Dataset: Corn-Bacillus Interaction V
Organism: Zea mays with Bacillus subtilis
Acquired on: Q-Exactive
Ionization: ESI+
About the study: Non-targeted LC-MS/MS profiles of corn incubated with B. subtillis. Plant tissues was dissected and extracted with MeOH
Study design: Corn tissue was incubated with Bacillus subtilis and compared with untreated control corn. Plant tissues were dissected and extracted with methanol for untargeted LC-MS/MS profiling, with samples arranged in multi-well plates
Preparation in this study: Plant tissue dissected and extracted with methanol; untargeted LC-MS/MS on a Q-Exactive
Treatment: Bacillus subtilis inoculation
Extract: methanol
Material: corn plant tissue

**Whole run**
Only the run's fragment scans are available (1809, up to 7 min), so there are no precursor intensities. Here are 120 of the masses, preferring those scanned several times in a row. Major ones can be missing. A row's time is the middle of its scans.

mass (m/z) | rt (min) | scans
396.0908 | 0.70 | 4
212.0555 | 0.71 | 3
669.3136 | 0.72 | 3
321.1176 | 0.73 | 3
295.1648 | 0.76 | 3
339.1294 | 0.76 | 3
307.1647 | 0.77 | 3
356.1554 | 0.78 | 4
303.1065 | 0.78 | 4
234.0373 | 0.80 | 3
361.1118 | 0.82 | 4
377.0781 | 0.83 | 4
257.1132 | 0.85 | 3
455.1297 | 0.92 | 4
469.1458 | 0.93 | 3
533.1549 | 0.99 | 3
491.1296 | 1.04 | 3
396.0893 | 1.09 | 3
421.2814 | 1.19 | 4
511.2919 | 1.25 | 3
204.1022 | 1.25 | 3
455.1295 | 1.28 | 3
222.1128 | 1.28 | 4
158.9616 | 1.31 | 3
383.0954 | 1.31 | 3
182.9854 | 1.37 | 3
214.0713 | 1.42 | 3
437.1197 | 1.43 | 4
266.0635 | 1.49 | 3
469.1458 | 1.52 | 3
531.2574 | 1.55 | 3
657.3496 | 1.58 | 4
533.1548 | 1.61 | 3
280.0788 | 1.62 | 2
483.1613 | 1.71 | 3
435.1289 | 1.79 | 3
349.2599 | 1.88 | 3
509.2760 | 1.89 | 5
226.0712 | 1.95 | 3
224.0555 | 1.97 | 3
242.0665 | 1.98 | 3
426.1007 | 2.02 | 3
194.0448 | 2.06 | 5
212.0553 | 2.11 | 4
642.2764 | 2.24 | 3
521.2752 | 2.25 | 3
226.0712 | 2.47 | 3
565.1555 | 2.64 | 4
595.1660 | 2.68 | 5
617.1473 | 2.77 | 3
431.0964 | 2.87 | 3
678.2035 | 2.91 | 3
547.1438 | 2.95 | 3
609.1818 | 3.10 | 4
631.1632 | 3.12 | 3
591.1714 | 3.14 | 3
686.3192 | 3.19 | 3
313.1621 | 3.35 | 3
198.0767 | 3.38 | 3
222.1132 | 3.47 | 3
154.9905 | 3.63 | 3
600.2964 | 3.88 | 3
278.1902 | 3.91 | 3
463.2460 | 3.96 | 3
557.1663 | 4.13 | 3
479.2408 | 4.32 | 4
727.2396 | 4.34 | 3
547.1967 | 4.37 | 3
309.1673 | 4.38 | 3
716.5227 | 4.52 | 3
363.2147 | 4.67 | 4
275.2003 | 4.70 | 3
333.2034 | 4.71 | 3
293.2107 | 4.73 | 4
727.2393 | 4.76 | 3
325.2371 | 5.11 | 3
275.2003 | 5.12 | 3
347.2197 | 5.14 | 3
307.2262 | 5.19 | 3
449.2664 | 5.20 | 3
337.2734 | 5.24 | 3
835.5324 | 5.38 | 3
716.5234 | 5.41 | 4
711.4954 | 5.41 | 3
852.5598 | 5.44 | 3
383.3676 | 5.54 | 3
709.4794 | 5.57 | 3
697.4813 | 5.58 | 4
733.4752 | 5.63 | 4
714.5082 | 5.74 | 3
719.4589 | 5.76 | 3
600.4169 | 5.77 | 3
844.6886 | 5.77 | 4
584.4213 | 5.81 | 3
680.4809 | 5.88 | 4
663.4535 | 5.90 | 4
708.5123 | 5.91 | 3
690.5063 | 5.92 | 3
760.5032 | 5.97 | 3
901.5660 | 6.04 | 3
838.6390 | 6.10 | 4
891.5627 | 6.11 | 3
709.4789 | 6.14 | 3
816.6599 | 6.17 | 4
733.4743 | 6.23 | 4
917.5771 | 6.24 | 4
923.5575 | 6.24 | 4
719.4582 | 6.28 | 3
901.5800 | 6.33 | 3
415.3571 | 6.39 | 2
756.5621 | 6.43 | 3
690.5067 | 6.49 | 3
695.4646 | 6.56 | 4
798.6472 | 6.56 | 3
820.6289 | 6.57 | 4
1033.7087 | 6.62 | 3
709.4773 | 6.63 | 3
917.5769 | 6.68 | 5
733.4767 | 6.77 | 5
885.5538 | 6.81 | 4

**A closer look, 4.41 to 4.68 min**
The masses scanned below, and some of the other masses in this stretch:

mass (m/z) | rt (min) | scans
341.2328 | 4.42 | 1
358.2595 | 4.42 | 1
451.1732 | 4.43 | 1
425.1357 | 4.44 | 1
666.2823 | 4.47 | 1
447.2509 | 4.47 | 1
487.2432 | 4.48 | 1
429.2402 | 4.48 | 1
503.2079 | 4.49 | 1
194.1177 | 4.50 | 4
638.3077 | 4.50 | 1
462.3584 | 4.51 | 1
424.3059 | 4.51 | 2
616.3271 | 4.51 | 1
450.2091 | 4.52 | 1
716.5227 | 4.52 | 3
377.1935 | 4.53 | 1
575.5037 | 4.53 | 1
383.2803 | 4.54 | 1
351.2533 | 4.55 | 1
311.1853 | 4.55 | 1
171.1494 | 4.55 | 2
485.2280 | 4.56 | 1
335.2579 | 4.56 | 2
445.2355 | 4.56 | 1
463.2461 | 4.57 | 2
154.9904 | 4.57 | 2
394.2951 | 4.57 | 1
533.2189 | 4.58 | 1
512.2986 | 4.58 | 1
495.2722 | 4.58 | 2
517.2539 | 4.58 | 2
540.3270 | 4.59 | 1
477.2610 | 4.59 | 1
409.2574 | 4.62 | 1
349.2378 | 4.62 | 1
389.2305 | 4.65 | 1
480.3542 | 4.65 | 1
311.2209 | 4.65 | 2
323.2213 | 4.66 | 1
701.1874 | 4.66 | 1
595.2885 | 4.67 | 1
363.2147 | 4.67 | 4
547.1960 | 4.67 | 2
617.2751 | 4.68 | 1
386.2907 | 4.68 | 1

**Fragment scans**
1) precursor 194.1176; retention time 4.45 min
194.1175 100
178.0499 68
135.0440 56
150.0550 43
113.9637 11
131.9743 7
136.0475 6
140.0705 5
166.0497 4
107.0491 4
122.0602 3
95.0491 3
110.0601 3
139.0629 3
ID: Likely formula C11H15NO2 ([M+H]+, ion C11H16NO2+).
Peak formulas, by exact mass: 95.0491 = C6H7O+ (C5H9NO lost); 107.0491 = C7H7O+ (C4H9NO lost); 110.0601 = C6H8NO+ (C5H8O lost); 122.0602 = C7H8NO+ (C4H8O lost); 135.0440 = C8H7O2+ (C3H9N lost); 140.0705 = C7H10NO2+ (C4H6 lost); 150.0550 = C8H8NO2+ (C3H8 lost); 194.1175 = C11H16NO2+ (precursor)

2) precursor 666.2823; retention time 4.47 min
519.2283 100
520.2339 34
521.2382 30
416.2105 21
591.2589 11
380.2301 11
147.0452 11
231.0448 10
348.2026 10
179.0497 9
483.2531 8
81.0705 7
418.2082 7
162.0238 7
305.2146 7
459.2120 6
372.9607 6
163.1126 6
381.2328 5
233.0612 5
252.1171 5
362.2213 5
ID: Low-mass fragments fit 163.1126 C11H15O+, 81.0705 C6H9+. Formula: undetermined. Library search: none.

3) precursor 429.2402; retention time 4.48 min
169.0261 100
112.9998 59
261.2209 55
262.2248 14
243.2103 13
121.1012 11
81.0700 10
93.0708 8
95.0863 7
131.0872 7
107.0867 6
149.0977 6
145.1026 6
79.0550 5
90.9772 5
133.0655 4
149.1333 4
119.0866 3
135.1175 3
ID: Low-mass fragments fit 121.1012 C9H13+, 95.0863 C7H11+, 93.0708 C7H9+, 81.0700 C6H9+, 79.0550 C6H7+. Formula: undetermined. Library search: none.

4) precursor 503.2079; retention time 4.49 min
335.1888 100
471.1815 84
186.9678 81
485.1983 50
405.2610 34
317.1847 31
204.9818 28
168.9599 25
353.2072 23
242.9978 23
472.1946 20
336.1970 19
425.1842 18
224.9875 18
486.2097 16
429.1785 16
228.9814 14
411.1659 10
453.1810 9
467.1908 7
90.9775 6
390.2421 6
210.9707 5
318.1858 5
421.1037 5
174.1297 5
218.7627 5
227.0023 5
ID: Mass differences fit H2O to 485.1983, CH4O to 471.1815. Formula: undetermined. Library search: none.

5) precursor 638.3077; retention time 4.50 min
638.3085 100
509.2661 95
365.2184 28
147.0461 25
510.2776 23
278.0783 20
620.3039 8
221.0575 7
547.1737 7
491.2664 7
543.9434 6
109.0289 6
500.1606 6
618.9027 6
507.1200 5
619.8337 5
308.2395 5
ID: Mass differences fit C5H7NO3 to 509.2661. Low-mass fragments fit 109.0289 C6H5O2+. Formula: undetermined. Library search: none.

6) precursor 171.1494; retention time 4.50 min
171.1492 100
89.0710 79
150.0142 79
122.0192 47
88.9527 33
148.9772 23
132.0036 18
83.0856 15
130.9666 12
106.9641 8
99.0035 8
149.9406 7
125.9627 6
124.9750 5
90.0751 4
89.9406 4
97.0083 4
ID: Ion formula probably C9H19N2O+. This spectrum alone may not be enough to confirm it. Much of the strong signal is not assigned to this ion.

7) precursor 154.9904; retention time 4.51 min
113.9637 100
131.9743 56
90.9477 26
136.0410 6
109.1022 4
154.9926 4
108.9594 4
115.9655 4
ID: Reads as inorganic or metal-containing ion.

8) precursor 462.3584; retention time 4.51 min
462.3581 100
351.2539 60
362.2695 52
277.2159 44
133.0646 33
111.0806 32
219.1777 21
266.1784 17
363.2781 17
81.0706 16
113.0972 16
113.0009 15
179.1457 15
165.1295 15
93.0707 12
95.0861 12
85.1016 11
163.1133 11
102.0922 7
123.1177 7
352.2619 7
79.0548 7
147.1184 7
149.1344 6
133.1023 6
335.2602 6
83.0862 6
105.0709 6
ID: Ion formula probably C28H48NO4+.
Structure candidates for C28H44O4 [M+NH4]+, most likely first: 1alpha,24,25-Trihydroxyvitamin D2, C=C1C(=CC=C2CCCC3(C)C2CCC3C(C)C=CC(C)(O)C(C)(C)O)CC(O)CC1O, p=0.14; C=C1C(=CC=C2CCCC3(C)C2CCC3C(C)C2CCC(C(C)(C)O)O2)CC(O)CC1O, p=0.05; COC(=O)C(=O)CC(C)C1CCC2(C)C3CCC4C(C)(C)C(O)CCC45CC35CCC12C, p=0.04; not listed, p=0.77
Peak formulas, by exact mass: 79.0548 = C6H7+; 81.0706 = C6H9+; 83.0862 = C6H11+; 85.1016 = C6H13+; 93.0707 = C7H9+; 95.0861 = C7H11+; 102.0922 = C5H12NO+; 105.0709 = C8H9+; 111.0806 = C7H11O+; 123.1177 = C9H15+; 133.0646 = C9H9O+; 277.2159 = C18H29O2+ (C10H19NO2 lost); 351.2539 = C21H35O4+ (C7H13N lost); 352.2619 = C21H36O4+•; 362.2695 = C22H36NO3+ (C6H12O lost); 363.2781 = C22H37NO3+•; 462.3581 = C28H48NO4+ (precursor)

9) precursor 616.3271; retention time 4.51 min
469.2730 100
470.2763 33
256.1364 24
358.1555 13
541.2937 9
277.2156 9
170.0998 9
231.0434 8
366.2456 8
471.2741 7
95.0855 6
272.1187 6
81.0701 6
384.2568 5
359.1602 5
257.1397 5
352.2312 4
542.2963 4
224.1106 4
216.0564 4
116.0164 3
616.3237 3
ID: Low-mass fragments fit 95.0855 C7H11+, 81.0701 C6H9+. Formula: undetermined. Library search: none.

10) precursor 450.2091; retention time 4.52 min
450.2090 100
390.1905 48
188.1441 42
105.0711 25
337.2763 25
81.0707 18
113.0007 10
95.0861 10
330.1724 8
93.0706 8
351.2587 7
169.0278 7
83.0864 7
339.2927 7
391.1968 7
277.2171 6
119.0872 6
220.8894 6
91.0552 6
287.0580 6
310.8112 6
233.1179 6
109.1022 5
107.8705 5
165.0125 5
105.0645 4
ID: Low-mass fragments fit 95.0861 C7H11+, 93.0706 C7H9+, 91.0552 C7H7+, 83.0864 C6H11+, 81.0707 C6H9+. Formula: undetermined. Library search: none.

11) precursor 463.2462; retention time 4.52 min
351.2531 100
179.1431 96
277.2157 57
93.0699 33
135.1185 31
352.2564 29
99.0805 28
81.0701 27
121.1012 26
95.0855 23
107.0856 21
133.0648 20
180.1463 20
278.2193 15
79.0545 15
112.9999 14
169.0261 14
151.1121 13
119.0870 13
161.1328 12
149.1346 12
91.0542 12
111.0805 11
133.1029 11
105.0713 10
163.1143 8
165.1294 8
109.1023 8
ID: Low-mass fragments fit 161.1328 C12H17+, 151.1121 C10H15O+, 121.1012 C9H13+, 107.0856 C8H11+, 95.0855 C7H11+, 93.0699 C7H9+, 91.0542 C7H7+, 81.0701 C6H9+, 79.0545 C6H7+. Formula: undetermined. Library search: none.

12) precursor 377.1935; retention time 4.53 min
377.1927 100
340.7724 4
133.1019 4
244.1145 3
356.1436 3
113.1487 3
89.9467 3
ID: Ion formula probably C19H30NaO6+. This scan alone may not settle the call.

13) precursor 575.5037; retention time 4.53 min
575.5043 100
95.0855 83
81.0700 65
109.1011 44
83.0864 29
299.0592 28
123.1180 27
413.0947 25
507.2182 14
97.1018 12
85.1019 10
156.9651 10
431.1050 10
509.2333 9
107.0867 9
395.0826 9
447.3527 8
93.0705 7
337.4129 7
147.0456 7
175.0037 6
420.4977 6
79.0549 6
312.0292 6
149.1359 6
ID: Ion formula probably C37H67O4+. This spectrum alone may not be enough to confirm it.
Peak formulas, by exact mass: 79.0549 = C6H7+; 81.0700 = C6H9+; 83.0864 = C6H11+; 85.1019 = C6H13+; 93.0705 = C7H9+; 95.0855 = C7H11+; 97.1018 = C7H13+; 109.1011 = C8H13+; 575.5043 = C37H67O4+ (precursor)

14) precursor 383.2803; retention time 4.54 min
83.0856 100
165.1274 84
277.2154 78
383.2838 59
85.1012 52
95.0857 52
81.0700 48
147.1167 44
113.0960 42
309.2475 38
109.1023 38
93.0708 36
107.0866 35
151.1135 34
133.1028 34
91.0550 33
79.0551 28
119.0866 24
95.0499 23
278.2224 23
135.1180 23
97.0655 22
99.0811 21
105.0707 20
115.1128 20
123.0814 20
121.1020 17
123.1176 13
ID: Low-mass fragments fit 147.1167 C11H15+, 123.1176 C9H15+, 123.0814 C8H11O+, 121.1020 C9H13+, 105.0707 C8H9+, 99.0811 C6H11O+, 97.0655 C6H9O+, 95.0857 C7H11+, 95.0499 C6H7O+, 93.0708 C7H9+, 91.0550 C7H7+, 85.1012 C6H13+, 83.0856 C6H11+, 81.0700 C6H9+, 79.0551 C6H7+. Possible markers: 91.0550 (benzyl or tropylium). Formula candidates: C23H35N4O+ 0.09. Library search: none.

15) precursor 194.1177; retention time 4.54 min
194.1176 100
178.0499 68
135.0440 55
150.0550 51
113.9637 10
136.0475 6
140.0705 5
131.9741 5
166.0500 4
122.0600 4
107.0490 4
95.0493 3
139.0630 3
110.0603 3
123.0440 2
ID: The ion is C11H16NO2+.
Peak formulas, by exact mass: 95.0493 = C6H7O+ (C5H9NO lost); 107.0490 = C7H7O+ (C4H9NO lost); 122.0600 = C7H8NO+ (C4H8O lost); 135.0440 = C8H7O2+ (C3H9N lost); 140.0705 = C7H10NO2+ (C4H6 lost); 150.0550 = C8H8NO2+ (C3H8 lost); 194.1176 = C11H16NO2+ (precursor)

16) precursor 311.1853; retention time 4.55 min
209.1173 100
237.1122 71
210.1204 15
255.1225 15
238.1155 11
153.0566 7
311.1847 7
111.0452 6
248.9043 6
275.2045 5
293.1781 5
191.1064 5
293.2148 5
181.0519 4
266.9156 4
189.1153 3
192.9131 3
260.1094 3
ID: Ion formula probably C17H27O5+. This scan alone may not settle the call.
Peak formulas, by exact mass: 191.1064 = C12H15O2+ (C5H12O3 lost); 209.1173 = C12H17O3+ (C5H10O2 lost); 237.1122 = C13H17O4+ (C4H10O lost); 255.1225 = C13H19O5+ (C4H8 lost); 311.1847 = C17H27O5+ (precursor)

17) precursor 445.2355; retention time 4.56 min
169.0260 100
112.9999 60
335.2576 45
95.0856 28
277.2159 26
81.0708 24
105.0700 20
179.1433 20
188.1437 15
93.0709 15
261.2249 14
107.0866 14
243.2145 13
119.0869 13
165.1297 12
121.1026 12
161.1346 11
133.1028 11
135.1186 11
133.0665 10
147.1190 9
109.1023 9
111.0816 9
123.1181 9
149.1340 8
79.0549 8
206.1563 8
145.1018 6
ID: Low-mass fragments fit 145.1018 C11H13+, 105.0700 C8H9+, 95.0856 C7H11+, 93.0709 C7H9+, 81.0708 C6H9+, 79.0549 C6H7+. Formula: undetermined. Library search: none.

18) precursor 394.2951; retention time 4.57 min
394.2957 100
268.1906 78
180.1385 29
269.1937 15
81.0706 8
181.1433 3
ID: Ion formula probably C23H40NO4+. This scan alone may not settle the call.
Peak formulas, by exact mass: 81.0706 = C6H9+; 180.1385 = C11H18NO+; 268.1906 = C15H26NO3+ (C8H14O lost); 394.2957 = C23H40NO4+ (precursor)

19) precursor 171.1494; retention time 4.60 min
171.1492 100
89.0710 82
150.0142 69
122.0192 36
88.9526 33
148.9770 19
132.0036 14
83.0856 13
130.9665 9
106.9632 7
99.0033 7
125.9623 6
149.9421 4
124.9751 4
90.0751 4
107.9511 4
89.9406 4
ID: Ion formula probably C9H19N2O+. This spectrum alone may not be enough to confirm it.

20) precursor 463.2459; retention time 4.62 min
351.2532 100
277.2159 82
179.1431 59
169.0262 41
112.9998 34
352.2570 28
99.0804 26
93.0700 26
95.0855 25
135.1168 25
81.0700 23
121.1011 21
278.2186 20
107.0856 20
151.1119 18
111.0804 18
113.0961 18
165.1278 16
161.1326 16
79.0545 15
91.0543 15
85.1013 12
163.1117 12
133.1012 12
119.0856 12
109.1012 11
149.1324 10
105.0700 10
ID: Formula candidates: C22H40O8P+ 0.61. Top candidate: [M+H]+ of C22H39O8P. Under C22H40O8P+: fragments: 351.2532 C21H35O4+, 277.2159 C18H29O2+, 179.1431 C12H19O+, 169.0262 C4H10O5P+, 165.1278 C11H17O+, 163.1117 C11H15O+, 161.1326 C12H17+, 151.1119 C10H15O+, 149.1324 C11H17+, 135.1168 C10H15+, 133.1012 C10H13+, 121.1011 C9H13+, 119.0856 C9H11+, 113.0961 C7H13O+, 112.9998 CH6O4P+, 111.0804 C7H11O+, 109.1012 C8H13+, 107.0856 C8H11+, 105.0700 C8H9+, 99.0804 C6H11O+, 95.0855 C7H11+, 93.0700 C7H9+, 91.0543 C7H7+, 85.1013 C6H13+, 81.0700 C6H9+, 79.0545 C6H7+. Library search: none.

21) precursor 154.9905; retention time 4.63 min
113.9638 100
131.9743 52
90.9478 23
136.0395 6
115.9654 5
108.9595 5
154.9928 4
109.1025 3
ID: Reads as inorganic or metal-containing ion.

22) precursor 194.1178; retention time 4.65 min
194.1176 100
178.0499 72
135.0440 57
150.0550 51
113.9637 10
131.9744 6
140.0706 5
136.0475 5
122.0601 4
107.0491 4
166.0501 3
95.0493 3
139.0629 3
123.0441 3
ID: Likely formula C11H15NO2 ([M+H]+, ion C11H16NO2+).
Peak formulas, by exact mass: 95.0493 = C6H7O+ (C5H9NO lost); 107.0491 = C7H7O+ (C4H9NO lost); 122.0601 = C7H8NO+ (C4H8O lost); 135.0440 = C8H7O2+ (C3H9N lost); 140.0706 = C7H10NO2+ (C4H6 lost); 150.0550 = C8H8NO2+ (C3H8 lost); 194.1176 = C11H16NO2+ (precursor)

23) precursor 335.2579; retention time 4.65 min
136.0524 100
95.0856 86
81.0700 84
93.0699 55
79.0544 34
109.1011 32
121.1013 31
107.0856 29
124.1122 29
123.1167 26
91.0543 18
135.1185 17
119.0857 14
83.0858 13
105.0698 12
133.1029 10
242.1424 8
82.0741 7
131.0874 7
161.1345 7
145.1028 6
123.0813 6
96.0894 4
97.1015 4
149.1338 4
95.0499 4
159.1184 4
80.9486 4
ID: Low-mass fragments fit 124.1122 C8H14N+, 123.1167 C9H15+, 123.0813 C8H11O+, 121.1013 C9H13+, 119.0857 C9H11+, 109.1011 C8H13+, 107.0856 C8H11+, 105.0698 C8H9+, 95.0856 C7H11+, 93.0699 C7H9+, 91.0543 C7H7+, 83.0858 C6H11+, 81.0700 C6H9+, 79.0544 C6H7+. Possible markers: 91.0543 (benzyl or tropylium). Formula: undetermined. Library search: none.

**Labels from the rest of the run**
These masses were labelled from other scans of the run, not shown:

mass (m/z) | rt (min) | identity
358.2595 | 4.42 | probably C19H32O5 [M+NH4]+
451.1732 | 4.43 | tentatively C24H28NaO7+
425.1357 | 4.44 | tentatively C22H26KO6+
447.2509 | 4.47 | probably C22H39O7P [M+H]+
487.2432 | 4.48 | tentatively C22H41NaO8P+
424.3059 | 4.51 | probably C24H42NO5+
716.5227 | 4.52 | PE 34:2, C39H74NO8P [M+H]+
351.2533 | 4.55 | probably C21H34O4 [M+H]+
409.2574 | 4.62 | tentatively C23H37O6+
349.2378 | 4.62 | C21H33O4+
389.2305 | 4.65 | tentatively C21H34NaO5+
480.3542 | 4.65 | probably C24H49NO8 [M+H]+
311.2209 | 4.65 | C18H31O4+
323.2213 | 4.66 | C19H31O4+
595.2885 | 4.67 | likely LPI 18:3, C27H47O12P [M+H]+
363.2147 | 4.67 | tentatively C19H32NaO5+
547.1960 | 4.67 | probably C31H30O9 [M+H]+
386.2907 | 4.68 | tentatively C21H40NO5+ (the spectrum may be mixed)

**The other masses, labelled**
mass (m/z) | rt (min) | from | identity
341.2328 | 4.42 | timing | probably [M+H]+ of the molecule that gives 358.2595 (C19H32O5)
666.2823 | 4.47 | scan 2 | unassigned
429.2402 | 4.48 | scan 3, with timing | probably [M+H-H2O]+ of the molecule that gives 447.2509 (C22H39O7P)
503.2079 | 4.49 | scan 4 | unassigned
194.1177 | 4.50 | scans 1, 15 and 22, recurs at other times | probably C11H15NO2 [M+H]+ (perhaps background, or a peak's tail)
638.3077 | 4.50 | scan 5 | unassigned
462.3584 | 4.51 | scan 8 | tentatively C28H48NO4+
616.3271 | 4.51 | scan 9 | unassigned
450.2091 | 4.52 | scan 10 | unassigned
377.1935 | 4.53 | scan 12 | tentatively C19H30NaO6+
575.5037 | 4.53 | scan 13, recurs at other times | tentatively C37H67O4+ (perhaps background, or a peak's tail)
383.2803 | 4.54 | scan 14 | unassigned
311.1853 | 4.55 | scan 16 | tentatively C17H27O5+
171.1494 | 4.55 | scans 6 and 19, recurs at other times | tentatively C9H19N2O+ (the spectrum may be mixed) (perhaps background, or a peak's tail)
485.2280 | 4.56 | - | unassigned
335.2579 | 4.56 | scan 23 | unassigned
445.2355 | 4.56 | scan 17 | unassigned
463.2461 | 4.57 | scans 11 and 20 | unassigned
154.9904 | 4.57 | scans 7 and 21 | probably an inorganic or metal-containing ion
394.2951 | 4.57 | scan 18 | tentatively C23H40NO4+
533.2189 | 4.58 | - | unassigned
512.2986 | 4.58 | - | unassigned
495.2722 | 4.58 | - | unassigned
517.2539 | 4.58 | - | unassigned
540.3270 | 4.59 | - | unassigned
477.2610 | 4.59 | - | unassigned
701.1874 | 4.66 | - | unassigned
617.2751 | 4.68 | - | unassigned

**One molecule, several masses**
- At 4.42 min, 2 masses probably come from one molecule, C19H32O5: 358.2595 [M+NH4]+ and 341.2328 [M+H]+.
- At 4.47 min, 2 masses probably come from one molecule, C22H39O7P: 447.2509 [M+H]+ and 429.2402 [M+H-H2O]+.